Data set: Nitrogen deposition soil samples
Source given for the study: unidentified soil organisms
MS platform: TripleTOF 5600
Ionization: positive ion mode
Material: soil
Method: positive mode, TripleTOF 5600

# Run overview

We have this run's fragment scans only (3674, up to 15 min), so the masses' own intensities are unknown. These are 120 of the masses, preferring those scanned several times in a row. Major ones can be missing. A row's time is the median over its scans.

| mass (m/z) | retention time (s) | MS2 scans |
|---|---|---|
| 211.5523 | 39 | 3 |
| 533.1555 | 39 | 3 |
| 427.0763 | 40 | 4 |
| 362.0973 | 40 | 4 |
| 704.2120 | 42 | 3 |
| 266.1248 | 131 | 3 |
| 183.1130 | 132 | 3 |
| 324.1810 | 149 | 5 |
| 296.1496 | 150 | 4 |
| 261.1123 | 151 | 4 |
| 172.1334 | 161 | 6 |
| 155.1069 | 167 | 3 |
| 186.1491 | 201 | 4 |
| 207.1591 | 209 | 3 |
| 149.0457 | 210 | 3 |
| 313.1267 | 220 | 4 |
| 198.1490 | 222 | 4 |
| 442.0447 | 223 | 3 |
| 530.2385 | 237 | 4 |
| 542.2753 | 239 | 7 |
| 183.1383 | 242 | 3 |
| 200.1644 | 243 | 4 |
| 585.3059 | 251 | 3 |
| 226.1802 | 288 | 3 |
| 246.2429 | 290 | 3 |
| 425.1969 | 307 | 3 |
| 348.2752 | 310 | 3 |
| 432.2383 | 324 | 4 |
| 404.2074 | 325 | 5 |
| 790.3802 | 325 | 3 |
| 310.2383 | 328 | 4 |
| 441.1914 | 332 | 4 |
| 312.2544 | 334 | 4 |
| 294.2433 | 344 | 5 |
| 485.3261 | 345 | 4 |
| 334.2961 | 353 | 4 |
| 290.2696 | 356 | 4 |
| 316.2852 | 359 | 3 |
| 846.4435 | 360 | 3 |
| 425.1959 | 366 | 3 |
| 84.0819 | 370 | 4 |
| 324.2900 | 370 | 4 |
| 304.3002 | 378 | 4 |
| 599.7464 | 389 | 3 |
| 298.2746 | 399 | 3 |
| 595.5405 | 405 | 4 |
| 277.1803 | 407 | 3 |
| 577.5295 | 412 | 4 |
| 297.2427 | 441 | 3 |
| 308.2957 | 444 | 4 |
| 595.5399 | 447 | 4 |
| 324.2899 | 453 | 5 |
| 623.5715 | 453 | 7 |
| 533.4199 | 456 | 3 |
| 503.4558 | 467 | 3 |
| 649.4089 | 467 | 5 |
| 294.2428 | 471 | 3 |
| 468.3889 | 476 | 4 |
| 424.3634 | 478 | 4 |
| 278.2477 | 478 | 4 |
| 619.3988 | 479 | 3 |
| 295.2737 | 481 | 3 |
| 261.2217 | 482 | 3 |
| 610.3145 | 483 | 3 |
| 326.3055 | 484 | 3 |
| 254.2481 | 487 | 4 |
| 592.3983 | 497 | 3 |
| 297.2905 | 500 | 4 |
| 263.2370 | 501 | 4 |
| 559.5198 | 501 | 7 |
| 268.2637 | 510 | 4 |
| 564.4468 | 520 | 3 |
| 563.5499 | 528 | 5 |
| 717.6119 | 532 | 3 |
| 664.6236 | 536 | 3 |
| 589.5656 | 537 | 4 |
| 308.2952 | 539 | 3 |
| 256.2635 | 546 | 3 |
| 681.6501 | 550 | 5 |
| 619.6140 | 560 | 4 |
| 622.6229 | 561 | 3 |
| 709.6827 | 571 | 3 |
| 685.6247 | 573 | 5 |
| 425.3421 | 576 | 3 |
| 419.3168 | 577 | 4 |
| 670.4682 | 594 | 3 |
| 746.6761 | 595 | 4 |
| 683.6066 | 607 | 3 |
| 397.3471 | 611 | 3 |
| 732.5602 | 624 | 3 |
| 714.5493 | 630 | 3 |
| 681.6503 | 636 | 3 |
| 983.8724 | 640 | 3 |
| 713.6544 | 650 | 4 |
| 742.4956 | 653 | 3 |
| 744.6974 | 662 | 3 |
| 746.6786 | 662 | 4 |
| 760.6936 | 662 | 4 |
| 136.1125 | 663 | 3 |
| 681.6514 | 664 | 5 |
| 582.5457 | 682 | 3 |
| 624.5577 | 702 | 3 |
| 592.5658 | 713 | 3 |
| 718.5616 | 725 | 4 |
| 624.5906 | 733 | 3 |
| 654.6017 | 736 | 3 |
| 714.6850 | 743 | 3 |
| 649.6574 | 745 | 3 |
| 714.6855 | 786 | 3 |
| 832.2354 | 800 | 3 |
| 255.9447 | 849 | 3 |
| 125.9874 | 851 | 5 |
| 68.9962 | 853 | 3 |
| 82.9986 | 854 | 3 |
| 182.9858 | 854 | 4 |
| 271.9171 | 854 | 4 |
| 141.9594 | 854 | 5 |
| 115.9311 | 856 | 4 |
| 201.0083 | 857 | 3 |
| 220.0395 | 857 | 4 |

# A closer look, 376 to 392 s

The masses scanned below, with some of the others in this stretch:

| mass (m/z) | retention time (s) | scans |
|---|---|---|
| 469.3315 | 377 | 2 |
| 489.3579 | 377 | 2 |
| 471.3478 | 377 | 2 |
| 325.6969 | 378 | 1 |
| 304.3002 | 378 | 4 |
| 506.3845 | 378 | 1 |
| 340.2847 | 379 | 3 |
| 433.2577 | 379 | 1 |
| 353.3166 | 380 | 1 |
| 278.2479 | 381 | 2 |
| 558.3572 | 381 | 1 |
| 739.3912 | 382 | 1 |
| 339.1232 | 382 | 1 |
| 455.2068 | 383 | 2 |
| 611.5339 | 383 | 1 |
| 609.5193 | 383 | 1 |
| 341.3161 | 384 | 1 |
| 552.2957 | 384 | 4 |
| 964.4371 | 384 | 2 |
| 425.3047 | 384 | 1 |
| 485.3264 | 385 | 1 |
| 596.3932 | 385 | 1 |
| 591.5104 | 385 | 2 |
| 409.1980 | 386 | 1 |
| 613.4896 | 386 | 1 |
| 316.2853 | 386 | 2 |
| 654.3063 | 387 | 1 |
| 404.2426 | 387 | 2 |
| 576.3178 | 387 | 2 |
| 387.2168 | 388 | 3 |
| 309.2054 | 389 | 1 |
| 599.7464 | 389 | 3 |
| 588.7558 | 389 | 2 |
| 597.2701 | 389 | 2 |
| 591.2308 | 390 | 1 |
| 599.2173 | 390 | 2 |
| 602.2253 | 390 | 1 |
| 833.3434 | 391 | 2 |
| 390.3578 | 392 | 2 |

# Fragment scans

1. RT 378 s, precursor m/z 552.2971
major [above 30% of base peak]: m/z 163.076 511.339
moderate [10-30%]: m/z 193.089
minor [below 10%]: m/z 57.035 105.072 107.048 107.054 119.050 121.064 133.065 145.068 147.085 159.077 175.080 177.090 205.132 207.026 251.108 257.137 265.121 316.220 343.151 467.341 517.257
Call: Ion formula probably C32H42NO7+. A better scan would help confirm this. Much of the strong signal is not assigned to this ion.

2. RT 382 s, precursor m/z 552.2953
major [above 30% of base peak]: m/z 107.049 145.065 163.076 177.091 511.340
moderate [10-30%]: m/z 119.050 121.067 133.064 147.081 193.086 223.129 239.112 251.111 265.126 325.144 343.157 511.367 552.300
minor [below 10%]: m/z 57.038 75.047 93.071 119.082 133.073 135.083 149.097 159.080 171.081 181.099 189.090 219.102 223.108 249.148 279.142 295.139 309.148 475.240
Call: Likely formula C32H38O7 ([M+NH4]+, ion C32H42NO7+). Estimated probability 0.71.
Peak formulas, by exact mass: 552.300 C32H42NO7+ (precursor); 325.144 C20H21O4+; 309.148 C20H21O3+; 265.126 C11H21O7+; 251.111 C10H19O7+; 239.112 C9H19O7+; 219.102 C13H15O3+; 193.086 C11H13O3+; 177.091 C11H13O2+; 171.081 C12H11O+; 163.076 C10H11O2+; 159.080 C11H11O+; 149.097 C10H13O+; 147.081 C10H11O+; 145.065 C10H9O+; 133.064 C9H9O+; 119.050 C8H7O+; 107.049 C7H7O+; 93.071 C7H9+

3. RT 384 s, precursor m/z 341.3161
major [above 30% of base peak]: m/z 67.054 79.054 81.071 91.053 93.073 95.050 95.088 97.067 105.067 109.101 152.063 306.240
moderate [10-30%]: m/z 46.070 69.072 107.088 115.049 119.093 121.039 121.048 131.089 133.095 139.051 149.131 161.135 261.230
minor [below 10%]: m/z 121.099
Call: Ion formula probably C20H41N2O2+. Another ion of the same compound would help confirm this.

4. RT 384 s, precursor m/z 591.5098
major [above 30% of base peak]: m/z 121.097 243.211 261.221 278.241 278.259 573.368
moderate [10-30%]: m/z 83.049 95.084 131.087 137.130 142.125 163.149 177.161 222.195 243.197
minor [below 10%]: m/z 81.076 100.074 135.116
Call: Ion formula probably C36H67N2O4+. A better scan would help confirm this. Estimated probability 0.77.
Peak formulas, by exact mass: 261.221 C18H29O+; 243.211 C18H27+; 243.197 C14H27O3+; 177.161 C8H21N2O2+; 163.149 C12H19+; 135.116 C10H15+; 131.087 C10H11+; 121.097 C4H13N2O2+; 83.049 C5H7O+

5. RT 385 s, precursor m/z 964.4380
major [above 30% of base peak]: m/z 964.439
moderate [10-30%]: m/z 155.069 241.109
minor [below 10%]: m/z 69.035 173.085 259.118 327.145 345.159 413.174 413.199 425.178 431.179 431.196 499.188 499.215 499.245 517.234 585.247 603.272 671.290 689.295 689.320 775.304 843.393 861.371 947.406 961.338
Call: Losses from the precursor: NH3 to 947.406. By mass alone: 69.035 C4H5O+. No confident formula. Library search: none.

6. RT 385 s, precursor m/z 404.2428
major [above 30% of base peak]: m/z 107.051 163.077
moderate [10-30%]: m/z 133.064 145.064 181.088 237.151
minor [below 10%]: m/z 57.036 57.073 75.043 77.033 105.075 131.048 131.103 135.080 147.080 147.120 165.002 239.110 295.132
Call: Ion formula C23H34NO5+; adduct and structure open. Estimated probability 0.98.
Peak formulas, by exact mass: 181.088 C10H13O3+; 163.077 C10H11O2+; 147.080 C10H11O+; 145.064 C10H9O+; 133.064 C9H9O+; 107.051 C7H7O+

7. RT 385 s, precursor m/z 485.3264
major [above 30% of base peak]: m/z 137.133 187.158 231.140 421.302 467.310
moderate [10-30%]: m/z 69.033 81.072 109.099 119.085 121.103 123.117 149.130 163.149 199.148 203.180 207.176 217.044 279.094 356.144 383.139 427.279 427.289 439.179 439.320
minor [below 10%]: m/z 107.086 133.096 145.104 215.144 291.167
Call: Losses from the precursor: CH2O2 to 439.320. By mass alone: 163.149 C12H19+, 137.133 C10H17+, 123.117 C9H15+, 81.072 C6H9+. Candidate ion formulas, none certain: C25H45N2O7+, score 0.11. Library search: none.

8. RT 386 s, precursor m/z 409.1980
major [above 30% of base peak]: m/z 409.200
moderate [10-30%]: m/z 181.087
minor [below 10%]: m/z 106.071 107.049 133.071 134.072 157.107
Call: Ion formula probably C23H30NaO5+. Another ion of the same compound would help confirm this. Estimated probability 0.90.
Peak formulas, by exact mass: 409.200 C23H30NaO5+ (precursor); 181.087 C10H13O3+; 107.049 C7H7O+

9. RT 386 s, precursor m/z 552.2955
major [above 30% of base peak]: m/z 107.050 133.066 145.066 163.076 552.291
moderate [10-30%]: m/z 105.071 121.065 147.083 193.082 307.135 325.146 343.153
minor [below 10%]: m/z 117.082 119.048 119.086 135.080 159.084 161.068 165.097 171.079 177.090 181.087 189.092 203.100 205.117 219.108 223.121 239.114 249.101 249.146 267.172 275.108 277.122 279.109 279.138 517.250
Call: Ion formula probably C32H42NO7+. A better scan would help confirm this. Estimated probability 0.77.
Peak formulas, by exact mass: 552.291 C32H42NO7+ (precursor); 343.153 C20H23O5+; 325.146 C20H21O4+; 307.135 C20H19O3+; 277.122 C19H17O2+; 275.108 C19H15O2+; 239.114 C9H19O7+; 189.092 C12H13O2+; 181.087 C10H13O3+; 163.076 C10H11O2+; 145.066 C10H9O+; 135.080 C9H11O+; 133.066 C9H9O+; 121.065 C8H9O+; 107.050 C7H7O+; 105.071 C8H9+

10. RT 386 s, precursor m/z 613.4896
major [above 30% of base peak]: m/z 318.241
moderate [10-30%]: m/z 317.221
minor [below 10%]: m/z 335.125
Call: Ion formula probably C36H66N2NaO4+. Another ion of the same compound would help confirm this. Estimated probability 0.74.

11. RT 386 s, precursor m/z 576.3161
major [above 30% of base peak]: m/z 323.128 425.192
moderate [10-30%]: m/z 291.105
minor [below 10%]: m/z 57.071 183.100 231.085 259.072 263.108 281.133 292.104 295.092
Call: Ion formula probably C31H46NO9+. Much of the strong signal is not assigned to this ion.

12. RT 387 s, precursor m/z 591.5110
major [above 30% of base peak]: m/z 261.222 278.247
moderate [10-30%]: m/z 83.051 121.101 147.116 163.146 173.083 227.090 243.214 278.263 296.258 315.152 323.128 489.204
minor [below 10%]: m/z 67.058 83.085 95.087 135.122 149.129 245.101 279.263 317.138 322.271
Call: Ion formula probably C36H67N2O4+. A better scan would help confirm this. Estimated probability 0.75.
Peak formulas, by exact mass: 296.258 C18H34NO2+; 278.247 C18H32NO+; 261.222 C18H29O+; 149.129 C6H17N2O2+; 147.116 C11H15+; 121.101 C9H13+; 95.087 C7H11+; 83.085 C6H11+

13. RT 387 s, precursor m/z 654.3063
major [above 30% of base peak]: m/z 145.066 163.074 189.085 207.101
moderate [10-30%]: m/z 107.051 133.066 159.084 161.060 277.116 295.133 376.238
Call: Ion formula probably C39H44NO8+. A better scan would help confirm this. Estimated probability 0.72.
Peak formulas, by exact mass: 295.133 C19H19O3+; 207.101 C12H15O3+; 161.060 C10H9O2+; 145.066 C10H9O+; 133.066 C9H9O+

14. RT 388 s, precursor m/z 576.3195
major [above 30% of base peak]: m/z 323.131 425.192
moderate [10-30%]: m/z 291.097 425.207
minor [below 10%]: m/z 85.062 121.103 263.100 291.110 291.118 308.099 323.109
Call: Ion formula probably C31H46NO9+.

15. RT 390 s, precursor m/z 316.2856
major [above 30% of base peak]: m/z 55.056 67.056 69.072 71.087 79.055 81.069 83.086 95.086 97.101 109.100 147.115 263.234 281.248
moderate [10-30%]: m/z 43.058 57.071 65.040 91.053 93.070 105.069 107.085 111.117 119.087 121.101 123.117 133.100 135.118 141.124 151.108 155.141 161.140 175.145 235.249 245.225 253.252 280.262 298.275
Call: Ion formula C18H38NO3+; adduct and structure open. Estimated probability 0.99.
Peak formulas, by exact mass: 298.275 C18H36NO2+ (loss of H2O); 281.248 C18H33O2+ (loss of H2O + NH3); 280.262 C18H34NO+ (loss of 2 H2O); 253.252 C17H33O+ (loss of CH5NO2); 245.225 C18H29+; 135.118 C10H15+; 133.100 C10H13+; 123.117 C9H15+; 121.101 C9H13+; 119.087 C9H11+; 111.117 C8H15+; 107.085 C8H11+; 105.069 C8H9+; 97.101 C7H13+; 95.086 C7H11+; 93.070 C7H9+; 91.053 C7H7+; 83.086 C6H11+; 81.069 C6H9+; 79.055 C6H7+; 71.087 C5H11+; 65.040 C5H5+; 57.071 C4H9+

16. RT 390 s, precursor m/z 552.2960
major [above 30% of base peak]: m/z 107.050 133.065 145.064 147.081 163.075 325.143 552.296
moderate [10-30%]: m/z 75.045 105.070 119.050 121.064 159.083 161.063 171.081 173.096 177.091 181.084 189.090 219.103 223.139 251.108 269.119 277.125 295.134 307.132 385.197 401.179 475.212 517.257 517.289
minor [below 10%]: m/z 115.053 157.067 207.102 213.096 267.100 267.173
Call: Ion formula probably C32H42NO7+. Estimated probability 0.80.
Peak formulas, by exact mass: 552.296 C32H42NO7+ (precursor); 517.257 C32H37O6+ (loss of H2O + NH3); 475.212 C29H31O6+; 325.143 C20H21O4+; 307.132 C20H19O3+; 295.134 C19H19O3+; 277.125 C19H17O2+; 269.119 C17H17O3+; 267.173 C19H23O+; 251.108 C17H15O2+; 219.103 C13H15O3+; 213.096 C7H17O7+; 207.102 C12H15O3+; 189.090 C12H13O2+; 177.091 C11H13O2+; 173.096 C12H13O+; 171.081 C12H11O+; 163.075 C10H11O2+; 147.081 C10H11O+; 145.064 C10H9O+; 133.065 C9H9O+; 121.064 C8H9O+; 119.050 C8H7O+; 115.053 C9H7+; 107.050 C7H7O+; 105.070 C8H9+; 75.045 C3H7O2+

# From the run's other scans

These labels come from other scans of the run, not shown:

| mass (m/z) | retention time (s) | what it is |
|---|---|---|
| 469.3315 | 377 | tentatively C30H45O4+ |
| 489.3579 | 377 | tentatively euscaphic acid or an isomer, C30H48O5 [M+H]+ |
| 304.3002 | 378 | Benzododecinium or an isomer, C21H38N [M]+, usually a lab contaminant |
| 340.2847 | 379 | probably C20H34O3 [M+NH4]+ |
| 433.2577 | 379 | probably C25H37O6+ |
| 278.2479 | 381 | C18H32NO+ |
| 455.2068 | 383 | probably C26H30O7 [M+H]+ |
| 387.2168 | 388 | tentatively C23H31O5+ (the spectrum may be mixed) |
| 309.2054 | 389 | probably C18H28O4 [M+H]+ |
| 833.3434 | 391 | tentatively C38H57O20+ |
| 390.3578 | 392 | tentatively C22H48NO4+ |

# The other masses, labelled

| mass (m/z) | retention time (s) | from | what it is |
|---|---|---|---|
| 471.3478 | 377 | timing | probably [M+H-H2O]+ of the molecule that gives 489.3579 (tentatively euscaphic acid or an isomer) |
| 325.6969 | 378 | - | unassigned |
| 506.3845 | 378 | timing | probably [M+NH4]+ of the molecule that gives 489.3579 (tentatively euscaphic acid or an isomer) |
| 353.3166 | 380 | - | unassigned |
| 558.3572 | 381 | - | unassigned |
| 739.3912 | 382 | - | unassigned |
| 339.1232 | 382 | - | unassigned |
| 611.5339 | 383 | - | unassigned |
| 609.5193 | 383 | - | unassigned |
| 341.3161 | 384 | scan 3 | tentatively C20H41N2O2+ |
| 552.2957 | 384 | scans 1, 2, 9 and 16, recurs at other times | probably C32H38O7 [M+NH4]+ (perhaps background, or a peak's tail) |
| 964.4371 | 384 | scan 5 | unassigned |
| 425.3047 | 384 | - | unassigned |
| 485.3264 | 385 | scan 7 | unassigned |
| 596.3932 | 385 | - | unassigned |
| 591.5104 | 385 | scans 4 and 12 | tentatively C36H67N2O4+ |
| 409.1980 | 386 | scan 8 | tentatively C23H30NaO5+ |
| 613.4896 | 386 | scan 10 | tentatively C36H66N2NaO4+ |
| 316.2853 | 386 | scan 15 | C18H38NO3+ |
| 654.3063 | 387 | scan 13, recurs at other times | tentatively C39H44NO8+ (perhaps background, or a peak's tail) |
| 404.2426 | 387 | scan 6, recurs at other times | C23H34NO5+ (perhaps background, or a peak's tail) |
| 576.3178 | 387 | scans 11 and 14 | tentatively C31H46NO9+ (the spectrum may be mixed) |
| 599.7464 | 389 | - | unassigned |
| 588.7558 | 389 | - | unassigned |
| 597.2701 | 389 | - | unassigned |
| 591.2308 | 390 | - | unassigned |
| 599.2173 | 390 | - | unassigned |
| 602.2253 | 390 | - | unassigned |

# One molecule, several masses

- At 377 s, 3 masses probably come from one molecule, tentatively euscaphic acid or an isomer (C30H48O5): 489.3579 [M+H]+, 506.3845 [M+NH4]+ and 471.3478 [M+H-H2O]+.